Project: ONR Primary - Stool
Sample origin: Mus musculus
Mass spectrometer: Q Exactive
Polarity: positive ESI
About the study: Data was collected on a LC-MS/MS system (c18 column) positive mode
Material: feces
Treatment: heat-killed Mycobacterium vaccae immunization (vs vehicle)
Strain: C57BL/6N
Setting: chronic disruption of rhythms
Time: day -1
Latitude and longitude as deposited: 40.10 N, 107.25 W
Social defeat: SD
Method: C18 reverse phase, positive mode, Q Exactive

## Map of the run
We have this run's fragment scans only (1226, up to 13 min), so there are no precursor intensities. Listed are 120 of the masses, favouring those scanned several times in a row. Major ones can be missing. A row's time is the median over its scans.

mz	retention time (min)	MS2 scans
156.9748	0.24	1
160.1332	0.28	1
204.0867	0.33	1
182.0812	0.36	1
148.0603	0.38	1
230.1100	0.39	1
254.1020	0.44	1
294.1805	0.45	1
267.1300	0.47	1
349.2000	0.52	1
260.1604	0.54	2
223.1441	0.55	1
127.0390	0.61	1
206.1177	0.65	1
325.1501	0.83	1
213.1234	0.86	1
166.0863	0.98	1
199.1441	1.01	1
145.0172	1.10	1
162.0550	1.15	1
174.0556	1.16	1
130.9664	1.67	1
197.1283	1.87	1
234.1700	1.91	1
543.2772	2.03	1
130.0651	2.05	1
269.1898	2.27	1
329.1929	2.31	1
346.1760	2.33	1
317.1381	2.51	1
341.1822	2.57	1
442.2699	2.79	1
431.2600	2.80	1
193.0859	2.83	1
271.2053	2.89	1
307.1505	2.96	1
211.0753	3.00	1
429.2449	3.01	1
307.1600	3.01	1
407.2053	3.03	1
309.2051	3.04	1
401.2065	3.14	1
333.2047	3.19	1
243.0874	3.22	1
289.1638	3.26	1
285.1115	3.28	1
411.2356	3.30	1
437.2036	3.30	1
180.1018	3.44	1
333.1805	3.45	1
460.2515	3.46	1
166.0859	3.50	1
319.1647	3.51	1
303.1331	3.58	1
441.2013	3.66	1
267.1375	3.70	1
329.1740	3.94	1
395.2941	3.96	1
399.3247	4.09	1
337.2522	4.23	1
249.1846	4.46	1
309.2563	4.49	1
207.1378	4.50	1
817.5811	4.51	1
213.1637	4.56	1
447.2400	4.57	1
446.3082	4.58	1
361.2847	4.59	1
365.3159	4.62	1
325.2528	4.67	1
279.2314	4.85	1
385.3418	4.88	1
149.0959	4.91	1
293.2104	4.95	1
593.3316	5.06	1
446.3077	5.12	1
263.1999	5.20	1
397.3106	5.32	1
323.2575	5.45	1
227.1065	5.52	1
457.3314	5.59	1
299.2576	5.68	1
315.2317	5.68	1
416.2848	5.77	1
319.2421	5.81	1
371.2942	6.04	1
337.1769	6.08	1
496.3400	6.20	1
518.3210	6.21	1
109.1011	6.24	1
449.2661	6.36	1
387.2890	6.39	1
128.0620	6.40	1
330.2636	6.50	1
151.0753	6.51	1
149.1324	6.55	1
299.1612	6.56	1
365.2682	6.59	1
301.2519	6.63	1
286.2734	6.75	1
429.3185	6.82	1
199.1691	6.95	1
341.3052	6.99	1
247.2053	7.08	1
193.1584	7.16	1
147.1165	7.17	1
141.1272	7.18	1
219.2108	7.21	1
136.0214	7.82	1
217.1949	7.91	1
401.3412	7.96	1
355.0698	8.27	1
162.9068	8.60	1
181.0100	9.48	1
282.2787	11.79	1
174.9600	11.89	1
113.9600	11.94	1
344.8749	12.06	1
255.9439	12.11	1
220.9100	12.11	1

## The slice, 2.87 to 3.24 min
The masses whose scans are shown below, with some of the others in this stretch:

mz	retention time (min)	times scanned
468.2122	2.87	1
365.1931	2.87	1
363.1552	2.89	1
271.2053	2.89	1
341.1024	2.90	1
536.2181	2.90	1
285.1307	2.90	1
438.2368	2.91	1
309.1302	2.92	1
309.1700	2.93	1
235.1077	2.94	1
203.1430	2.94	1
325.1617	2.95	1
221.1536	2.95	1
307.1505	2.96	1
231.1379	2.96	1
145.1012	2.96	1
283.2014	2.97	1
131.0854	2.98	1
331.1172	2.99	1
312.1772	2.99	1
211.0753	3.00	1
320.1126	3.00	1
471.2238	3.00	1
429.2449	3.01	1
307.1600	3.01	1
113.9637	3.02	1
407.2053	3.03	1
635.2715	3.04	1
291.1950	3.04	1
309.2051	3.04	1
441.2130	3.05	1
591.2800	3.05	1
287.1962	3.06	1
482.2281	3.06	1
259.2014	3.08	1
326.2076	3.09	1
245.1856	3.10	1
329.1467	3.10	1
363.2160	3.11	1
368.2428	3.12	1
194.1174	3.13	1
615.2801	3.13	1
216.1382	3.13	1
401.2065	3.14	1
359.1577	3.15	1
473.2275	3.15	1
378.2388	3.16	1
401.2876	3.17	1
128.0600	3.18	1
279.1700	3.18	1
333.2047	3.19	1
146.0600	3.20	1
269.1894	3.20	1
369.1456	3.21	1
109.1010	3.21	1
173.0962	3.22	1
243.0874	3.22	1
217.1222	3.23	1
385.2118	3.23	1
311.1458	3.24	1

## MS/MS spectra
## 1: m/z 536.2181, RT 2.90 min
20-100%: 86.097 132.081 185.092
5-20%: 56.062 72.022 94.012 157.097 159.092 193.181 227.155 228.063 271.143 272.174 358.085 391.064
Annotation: Fragments with one fitting formula: 159.092 C10H11N2+, 132.081 C9H10N+, 86.097 C5H12N+.

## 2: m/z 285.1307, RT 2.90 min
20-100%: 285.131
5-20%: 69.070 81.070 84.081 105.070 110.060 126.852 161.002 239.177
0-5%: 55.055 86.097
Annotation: Fragments with one fitting formula: 105.070 C8H9+, 86.097 C5H12N+, 84.081 C5H10N+, 81.070 C6H9+, 69.070 C5H9+, 55.055 C4H7+.

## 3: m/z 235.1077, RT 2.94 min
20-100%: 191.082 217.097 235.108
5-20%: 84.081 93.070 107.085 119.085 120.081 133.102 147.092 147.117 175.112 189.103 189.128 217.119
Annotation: Likely formula C12H14N2O3 ([M+H]+, ion C12H15N2O3+). Confidence 0.94.
Peak formulas, by exact mass: 235.108 C12H15N2O3+ precursor; 217.097 C12H13N2O2+; 191.082 C10H11N2O2+; 189.103 C11H13N2O+; 147.117 C11H15+; 147.092 C9H11N2+; 133.102 C10H13+; 120.081 C8H10N+; 119.085 C9H11+; 107.085 C8H11+; 93.070 C7H9+; 84.081 C5H10N+
Chance of each structure for C12H14N2O3 [M+H]+: 4-(2-hydroxyethyl)-6,7-dimethyl-1H-quinoxaline-2,3-dione, Cc1cc2[nH]c(=O)c(=O)n(CCO)c2cc1C: 0.29; something else: 0.71

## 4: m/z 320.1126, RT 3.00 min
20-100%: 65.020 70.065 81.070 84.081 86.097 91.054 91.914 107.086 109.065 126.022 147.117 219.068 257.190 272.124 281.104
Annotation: Fragments with one fitting formula: 147.117 C11H15+, 109.065 C7H9O+, 107.086 C8H11+, 91.054 C7H7+, 86.097 C5H12N+, 84.081 C5H10N+, 81.070 C6H9+, 70.065 C4H8N+.

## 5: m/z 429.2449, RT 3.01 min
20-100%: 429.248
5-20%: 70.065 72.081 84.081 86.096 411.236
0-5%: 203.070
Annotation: Fragments with one fitting formula: 86.096 C5H12N+, 84.081 C5H10N+, 72.081 C4H10N+, 70.065 C4H8N+.

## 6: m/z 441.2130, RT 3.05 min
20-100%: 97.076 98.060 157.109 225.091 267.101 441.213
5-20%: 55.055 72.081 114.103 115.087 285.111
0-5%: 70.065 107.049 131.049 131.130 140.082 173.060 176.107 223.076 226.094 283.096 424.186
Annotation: Likely formula C23H28N4O5 ([M+H]+, ion C23H29N4O5+). Confidence 0.76.
Peak formulas, by exact mass: 441.213 C23H29N4O5+ precursor; 424.186 C23H26N3O5+; 285.111 C17H17O4+; 283.096 C17H15O4+; 267.101 C17H15O3+; 225.091 C15H13O2+; 173.060 C11H9O2+; 157.109 C6H13N4O+; 140.082 C6H10N3O+; 131.130 C5H15N4+; 115.087 C5H11N2O+; 114.103 C5H12N3+; 98.060 C5H8NO+; 97.076 C5H9N2+; 72.081 C4H10N+; 55.055 C4H7+
Chance of each structure for C23H28N4O5 [M+H]+: N=C(N)NCCCCNC(=O)C1c2cc(CCC(=O)O)ccc2OC1c1ccc(O)cc1 (in silico): 0.13; N=C(N)NCCCCNC(=O)C1C(c2ccc(O)cc2)C(C(=O)O)C1c1ccc(O)cc1 (in silico): 0.03; something else: 0.84

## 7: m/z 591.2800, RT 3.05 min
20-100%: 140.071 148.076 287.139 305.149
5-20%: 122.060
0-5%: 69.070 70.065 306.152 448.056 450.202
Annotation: Tentative composition C32H39N4O7+. Confidence 0.65.
Peak formulas, by exact mass: 450.202 C25H28N3O5+; 305.149 C16H21N2O4+; 287.139 C16H19N2O3+; 148.076 C9H10NO+; 140.071 C7H10NO2+; 122.060 C7H8NO+

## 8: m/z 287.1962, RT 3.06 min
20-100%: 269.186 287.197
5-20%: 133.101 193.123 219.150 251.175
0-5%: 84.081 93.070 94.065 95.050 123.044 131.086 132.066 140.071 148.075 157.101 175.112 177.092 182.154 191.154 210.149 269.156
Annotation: Tentative composition C14H27N2O4+. This scan alone may not settle the call. Confidence 0.76.
Peak formulas, by exact mass: 287.197 C14H27N2O4+ precursor; 269.186 C14H25N2O3+; 251.175 C14H23N2O2+; 219.150 C13H19N2O+; 210.149 C12H20NO2+; 193.123 C12H17O2+; 191.154 C12H19N2+; 182.154 C11H20NO+; 175.112 C12H15O+; 157.101 C12H13+; 148.075 C9H10NO+; 140.071 C7H10NO2+; 133.101 C10H13+; 132.066 C5H10NO3+; 131.086 C10H11+; 123.044 C7H7O2+; 95.050 C6H7O+; 94.065 C6H8N+; 93.070 C7H9+; 84.081 C5H10N+

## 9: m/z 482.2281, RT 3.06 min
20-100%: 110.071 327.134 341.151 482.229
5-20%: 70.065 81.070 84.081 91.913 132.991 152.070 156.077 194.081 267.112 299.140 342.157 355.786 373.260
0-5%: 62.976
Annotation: Tentative formulas, best first: C26H32N3O6+, score 0.58. The first would be C26H31N3O6 as [M+H]+. If C26H32N3O6+: fragment formulas: 341.151 C19H21N2O4+, 327.134 C18H19N2O4+, 299.140 C17H19N2O3+, 267.112 C16H15N2O2+, 194.081 C10H12NO3+, 156.077 C6H10N3O2+, 152.070 C8H10NO2+, 110.071 C5H8N3+, 84.081 C5H10N+, 81.070 C6H9+, 70.065 C4H8N+.

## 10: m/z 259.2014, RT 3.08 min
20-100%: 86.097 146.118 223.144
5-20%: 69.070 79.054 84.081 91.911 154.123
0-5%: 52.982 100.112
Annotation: [M+H]+ of C13H26N2O3; probably Leu-leu-ome, COC(=O)C(CC(C)C)NC(=O)C(N)CC(C)C or a near isomer. Confidence 0.75. Class: Carboxylic acids and derivatives.
Peak formulas, by exact mass: 154.123 C9H16NO+; 146.118 C7H16NO2+; 100.112 C6H14N+; 86.097 C5H12N+; 84.081 C5H10N+; 79.054 C6H7+; 69.070 C5H9+
Chance of each structure for C13H26N2O3 [M+H]+: Leu-leu-ome, COC(=O)C(CC(C)C)NC(=O)C(N)CC(C)C: 0.50; something else: 0.50

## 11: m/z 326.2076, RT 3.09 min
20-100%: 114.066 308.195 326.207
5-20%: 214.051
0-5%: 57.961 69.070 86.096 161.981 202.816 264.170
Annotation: Tentative composition C16H28N3O4+. This scan alone may not settle the call.

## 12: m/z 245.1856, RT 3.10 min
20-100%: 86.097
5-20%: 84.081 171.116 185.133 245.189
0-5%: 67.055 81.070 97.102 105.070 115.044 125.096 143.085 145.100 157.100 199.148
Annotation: Likely formula C12H24N2O3 ([M+H]+, ion C12H25N2O3+). Confidence 0.88. Class: Carboxylic acids and derivatives.
Peak formulas, by exact mass: 125.096 C8H13O+; 105.070 C8H9+; 97.102 C7H13+; 86.097 C5H12N+; 84.081 C5H10N+

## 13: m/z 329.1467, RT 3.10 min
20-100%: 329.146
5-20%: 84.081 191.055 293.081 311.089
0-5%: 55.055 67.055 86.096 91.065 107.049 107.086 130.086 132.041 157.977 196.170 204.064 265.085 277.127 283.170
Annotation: Tentative composition C16H22N2NaO4+. This scan alone may not settle the call. Confidence 0.72.
Peak formulas, by exact mass: 329.146 C16H22N2NaO4+ precursor; 277.127 C13H20NNaO4+•; 204.064 C9H11NNaO3+; 191.055 C8H10NNaO3+•; 132.041 C6H7NNaO+; 130.086 C6H12NO2+; 107.086 C8H11+; 107.049 C7H7O+; 86.096 C5H12N+; 84.081 C5H10N+; 67.055 C5H7+; 55.055 C4H7+

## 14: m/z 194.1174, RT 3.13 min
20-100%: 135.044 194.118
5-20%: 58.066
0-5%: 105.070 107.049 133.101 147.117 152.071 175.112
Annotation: Tentatively (4-carboxyphenyl)methyl-trimethylazanium, C[N+](C)(C)Cc1ccc(C(=O)O)cc1 (C11H16NO2, [M]+). Confidence 0.57.
Peak formulas, by exact mass: 194.118 C11H16NO2+ precursor; 152.071 C8H10NO2+; 135.044 C8H7O2+; 107.049 C7H7O+; 58.066 C3H8N+
Chance of each structure for C11H16NO2 [M]+: (4-carboxyphenyl)methyl-trimethylazanium, C[N+](C)(C)Cc1ccc(C(=O)O)cc1: 0.57; (3-carboxyphenyl)methyl-trimethylazanium, C[N+](C)(C)Cc1cccc(C(=O)O)c1: 0.06; something else: 0.37

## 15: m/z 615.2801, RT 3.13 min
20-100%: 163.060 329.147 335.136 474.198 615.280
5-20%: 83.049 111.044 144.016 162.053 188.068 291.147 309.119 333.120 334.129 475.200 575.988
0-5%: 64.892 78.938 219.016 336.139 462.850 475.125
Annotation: Tentative composition C32H40N4NaO7+. Another ion of the same compound would help confirm this. Confidence 0.65.
Peak formulas, by exact mass: 615.280 C32H40N4NaO7+ precursor; 475.125 C22H20N4NaO7+; 474.198 C25H29N3NaO5+; 334.129 C17H20NO6+; 329.147 C16H22N2NaO4+; 309.119 C13H17N4O5+; 291.147 C17H20N2NaO+; 188.068 C9H11NNaO2+; 163.060 C6H11O5+; 162.053 C7H9NNaO2+; 144.016 C5H3N3NaO+; 111.044 C6H7O2+; 83.049 C5H7O+

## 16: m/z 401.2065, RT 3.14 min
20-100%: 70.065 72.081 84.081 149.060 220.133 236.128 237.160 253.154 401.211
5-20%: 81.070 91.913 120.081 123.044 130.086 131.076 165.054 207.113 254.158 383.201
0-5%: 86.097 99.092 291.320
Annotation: Tentative formulas, best first: C22H29N2O5+, score 0.61. The first would be C22H28N2O5 as [M+H]+. If C22H29N2O5+: fragment formulas: 253.154 C13H21N2O3+, 237.160 C13H21N2O2+, 236.128 C13H18NO3+, 220.133 C13H18NO2+, 207.113 C11H15N2O2+, 165.054 C9H9O3+, 149.060 C9H9O2+, 130.086 C6H12NO2+, 123.044 C7H7O2+, 120.081 C8H10N+, 99.092 C5H11N2+, 86.097 C5H12N+, 84.081 C5H10N+, 81.070 C6H9+, 72.081 C4H10N+, 70.065 C4H8N+.

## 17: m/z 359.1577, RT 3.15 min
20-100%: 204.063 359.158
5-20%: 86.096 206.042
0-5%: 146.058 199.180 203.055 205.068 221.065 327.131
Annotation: Likely formula C17H24N2O5 ([M+Na]+, ion C17H24N2NaO5+). Confidence 0.75.
Peak formulas, by exact mass: 359.158 C17H24N2NaO5+ precursor; 327.131 C16H20N2NaO4+; 206.042 C8H9NNaO4+; 204.063 C9H11NNaO3+; 146.058 C7H9NNaO+; 86.096 C5H12N+

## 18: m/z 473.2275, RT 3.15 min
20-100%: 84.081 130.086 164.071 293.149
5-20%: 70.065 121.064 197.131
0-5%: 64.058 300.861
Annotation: Tentative formulas, best first: C25H33N2O7+, score 0.64. If C25H33N2O7+: fragment formulas: 293.149 C15H21N2O4+, 164.071 C9H10NO2+, 130.086 C6H12NO2+, 121.064 C8H9O+, 84.081 C5H10N+, 70.065 C4H8N+.

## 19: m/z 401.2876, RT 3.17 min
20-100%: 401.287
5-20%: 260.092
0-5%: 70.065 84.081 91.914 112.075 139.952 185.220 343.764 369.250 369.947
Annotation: Fragments with one fitting formula: 84.081 C5H10N+, 70.065 C4H8N+.

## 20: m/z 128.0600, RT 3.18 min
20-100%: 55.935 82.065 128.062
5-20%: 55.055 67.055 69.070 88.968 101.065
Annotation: Fragments with one fitting formula: 82.065 C5H8N+, 67.055 C5H7+, 55.055 C4H7+.

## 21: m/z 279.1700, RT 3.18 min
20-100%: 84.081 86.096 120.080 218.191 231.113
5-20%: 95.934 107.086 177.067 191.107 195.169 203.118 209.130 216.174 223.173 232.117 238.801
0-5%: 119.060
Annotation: [M+H]+ of C15H22N2O3; a weak lead is H-Ile-Phe, CCC(C)C(N)C(=O)NC(Cc1ccccc1)C(=O)O or something close to it. Confidence 0.51. Class: Carboxylic acids and derivatives.
Peak formulas, by exact mass: 231.113 C13H15N2O2+; 203.118 C12H15N2O+; 191.107 C12H15O2+; 177.067 C9H9N2O2+; 120.080 C8H10N+; 119.060 C7H7N2+; 107.086 C8H11+; 86.096 C5H12N+; 84.081 C5H10N+
Chance of each structure for C15H22N2O3 [M+H]+: H-Ile-Phe, CCC(C)C(N)C(=O)NC(Cc1ccccc1)C(=O)O: 0.15; H-Leu-Phe-OH, CC(C)CC(N)C(=O)NC(Cc1ccccc1)C(=O)O: 0.04; something else: 0.81

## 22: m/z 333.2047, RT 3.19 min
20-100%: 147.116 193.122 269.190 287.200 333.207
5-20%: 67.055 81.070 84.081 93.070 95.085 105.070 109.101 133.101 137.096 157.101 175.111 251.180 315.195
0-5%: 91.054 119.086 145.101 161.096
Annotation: Level 4: C20H29O4+.
Peak formulas, by exact mass: 333.207 C20H29O4+ precursor; 315.195 C20H27O3+; 287.200 C19H27O2+; 269.190 C19H25O+; 251.180 C19H23+; 193.122 C12H17O2+; 175.111 C12H15O+; 161.096 C11H13O+; 157.101 C12H13+; 147.116 C11H15+; 145.101 C11H13+; 137.096 C9H13O+; 133.101 C10H13+; 119.086 C9H11+; 109.101 C8H13+; 105.070 C8H9+; 95.085 C7H11+; 93.070 C7H9+; 91.054 C7H7+; 81.070 C6H9+; 67.055 C5H7+

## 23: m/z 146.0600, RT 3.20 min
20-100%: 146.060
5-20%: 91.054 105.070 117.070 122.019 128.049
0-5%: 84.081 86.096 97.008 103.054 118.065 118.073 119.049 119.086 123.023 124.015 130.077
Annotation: The ion is C9H8NO+.

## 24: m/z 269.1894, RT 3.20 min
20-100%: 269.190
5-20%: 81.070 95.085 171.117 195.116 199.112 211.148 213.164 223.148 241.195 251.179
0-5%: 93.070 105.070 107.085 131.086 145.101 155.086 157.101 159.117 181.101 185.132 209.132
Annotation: Neutral losses: H2O to 251.179, CO to 241.195, C2H6O to 223.148. Fragments with one fitting formula: 171.117 C13H15+, 159.117 C12H15+, 157.101 C12H13+, 155.086 C12H11+, 145.101 C11H13+, 131.086 C10H11+, 107.085 C8H11+, 105.070 C8H9+, 95.085 C7H11+, 93.070 C7H9+, 81.070 C6H9+.

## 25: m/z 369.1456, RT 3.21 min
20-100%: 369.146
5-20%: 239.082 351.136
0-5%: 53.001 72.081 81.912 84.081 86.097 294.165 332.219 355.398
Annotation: Neutral losses: H2O to 351.136. Fragments with one fitting formula: 86.097 C5H12N+, 84.081 C5H10N+, 72.081 C4H10N+. Tentative formulas, best first: C20H22ClN4O+, score 0.08.

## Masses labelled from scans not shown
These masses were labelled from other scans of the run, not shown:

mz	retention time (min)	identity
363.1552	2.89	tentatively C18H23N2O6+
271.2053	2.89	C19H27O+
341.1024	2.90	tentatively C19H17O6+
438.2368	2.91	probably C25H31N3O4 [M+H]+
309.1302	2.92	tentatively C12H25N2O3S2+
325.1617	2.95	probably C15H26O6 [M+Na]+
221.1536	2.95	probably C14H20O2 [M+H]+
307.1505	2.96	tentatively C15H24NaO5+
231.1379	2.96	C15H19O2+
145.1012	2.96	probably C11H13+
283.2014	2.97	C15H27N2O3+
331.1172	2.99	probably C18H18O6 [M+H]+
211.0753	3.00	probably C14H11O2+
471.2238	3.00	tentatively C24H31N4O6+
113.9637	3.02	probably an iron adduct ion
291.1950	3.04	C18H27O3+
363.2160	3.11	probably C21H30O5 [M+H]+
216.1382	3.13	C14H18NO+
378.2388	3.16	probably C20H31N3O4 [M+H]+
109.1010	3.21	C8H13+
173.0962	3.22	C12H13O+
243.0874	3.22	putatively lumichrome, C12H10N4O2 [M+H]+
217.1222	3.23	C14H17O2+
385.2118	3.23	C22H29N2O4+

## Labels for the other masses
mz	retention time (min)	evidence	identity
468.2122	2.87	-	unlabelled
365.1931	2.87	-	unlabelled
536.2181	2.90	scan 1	unlabelled
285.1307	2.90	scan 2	unlabelled
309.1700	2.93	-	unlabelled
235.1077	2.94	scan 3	probably C12H14N2O3 [M+H]+
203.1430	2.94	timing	probably [M+H-H2O]+ of the molecule that gives 221.1536 (C14H20O2)
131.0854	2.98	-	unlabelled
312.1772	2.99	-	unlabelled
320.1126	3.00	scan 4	unlabelled
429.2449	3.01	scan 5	unlabelled
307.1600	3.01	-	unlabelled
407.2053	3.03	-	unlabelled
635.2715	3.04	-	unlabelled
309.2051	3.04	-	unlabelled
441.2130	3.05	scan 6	probably C23H28N4O5 [M+H]+
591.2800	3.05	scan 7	tentatively C32H39N4O7+
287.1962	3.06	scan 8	tentatively C14H27N2O4+
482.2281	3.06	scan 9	unlabelled
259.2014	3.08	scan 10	likely Leu-leu-ome or an isomer, C13H26N2O3 [M+H]+
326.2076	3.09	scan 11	tentatively C16H28N3O4+
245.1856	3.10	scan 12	probably C12H24N2O3 [M+H]+
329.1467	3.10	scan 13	tentatively C16H22N2NaO4+
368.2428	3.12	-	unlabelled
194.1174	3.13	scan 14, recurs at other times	tentatively (4-carboxyphenyl)methyl-trimethylazanium, C11H16NO2 [M]+, usually a lab contaminant (perhaps background, or a peak's tail)
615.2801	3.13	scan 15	tentatively C32H40N4NaO7+
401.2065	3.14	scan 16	unlabelled
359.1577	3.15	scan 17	probably C17H24N2O5 [M+Na]+
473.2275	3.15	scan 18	unlabelled
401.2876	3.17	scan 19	unlabelled
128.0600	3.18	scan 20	unlabelled
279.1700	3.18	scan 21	tentatively H-Ile-Phe or an isomer, C15H22N2O3 [M+H]+
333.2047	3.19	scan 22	C20H29O4+
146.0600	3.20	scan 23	probably C9H8NO+
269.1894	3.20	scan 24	unlabelled
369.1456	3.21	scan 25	unlabelled
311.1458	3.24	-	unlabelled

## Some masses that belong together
- At 2.95 min, 2 masses probably come from one molecule, C14H20O2: 221.1536 [M+H]+ and 203.1430 [M+H-H2O]+.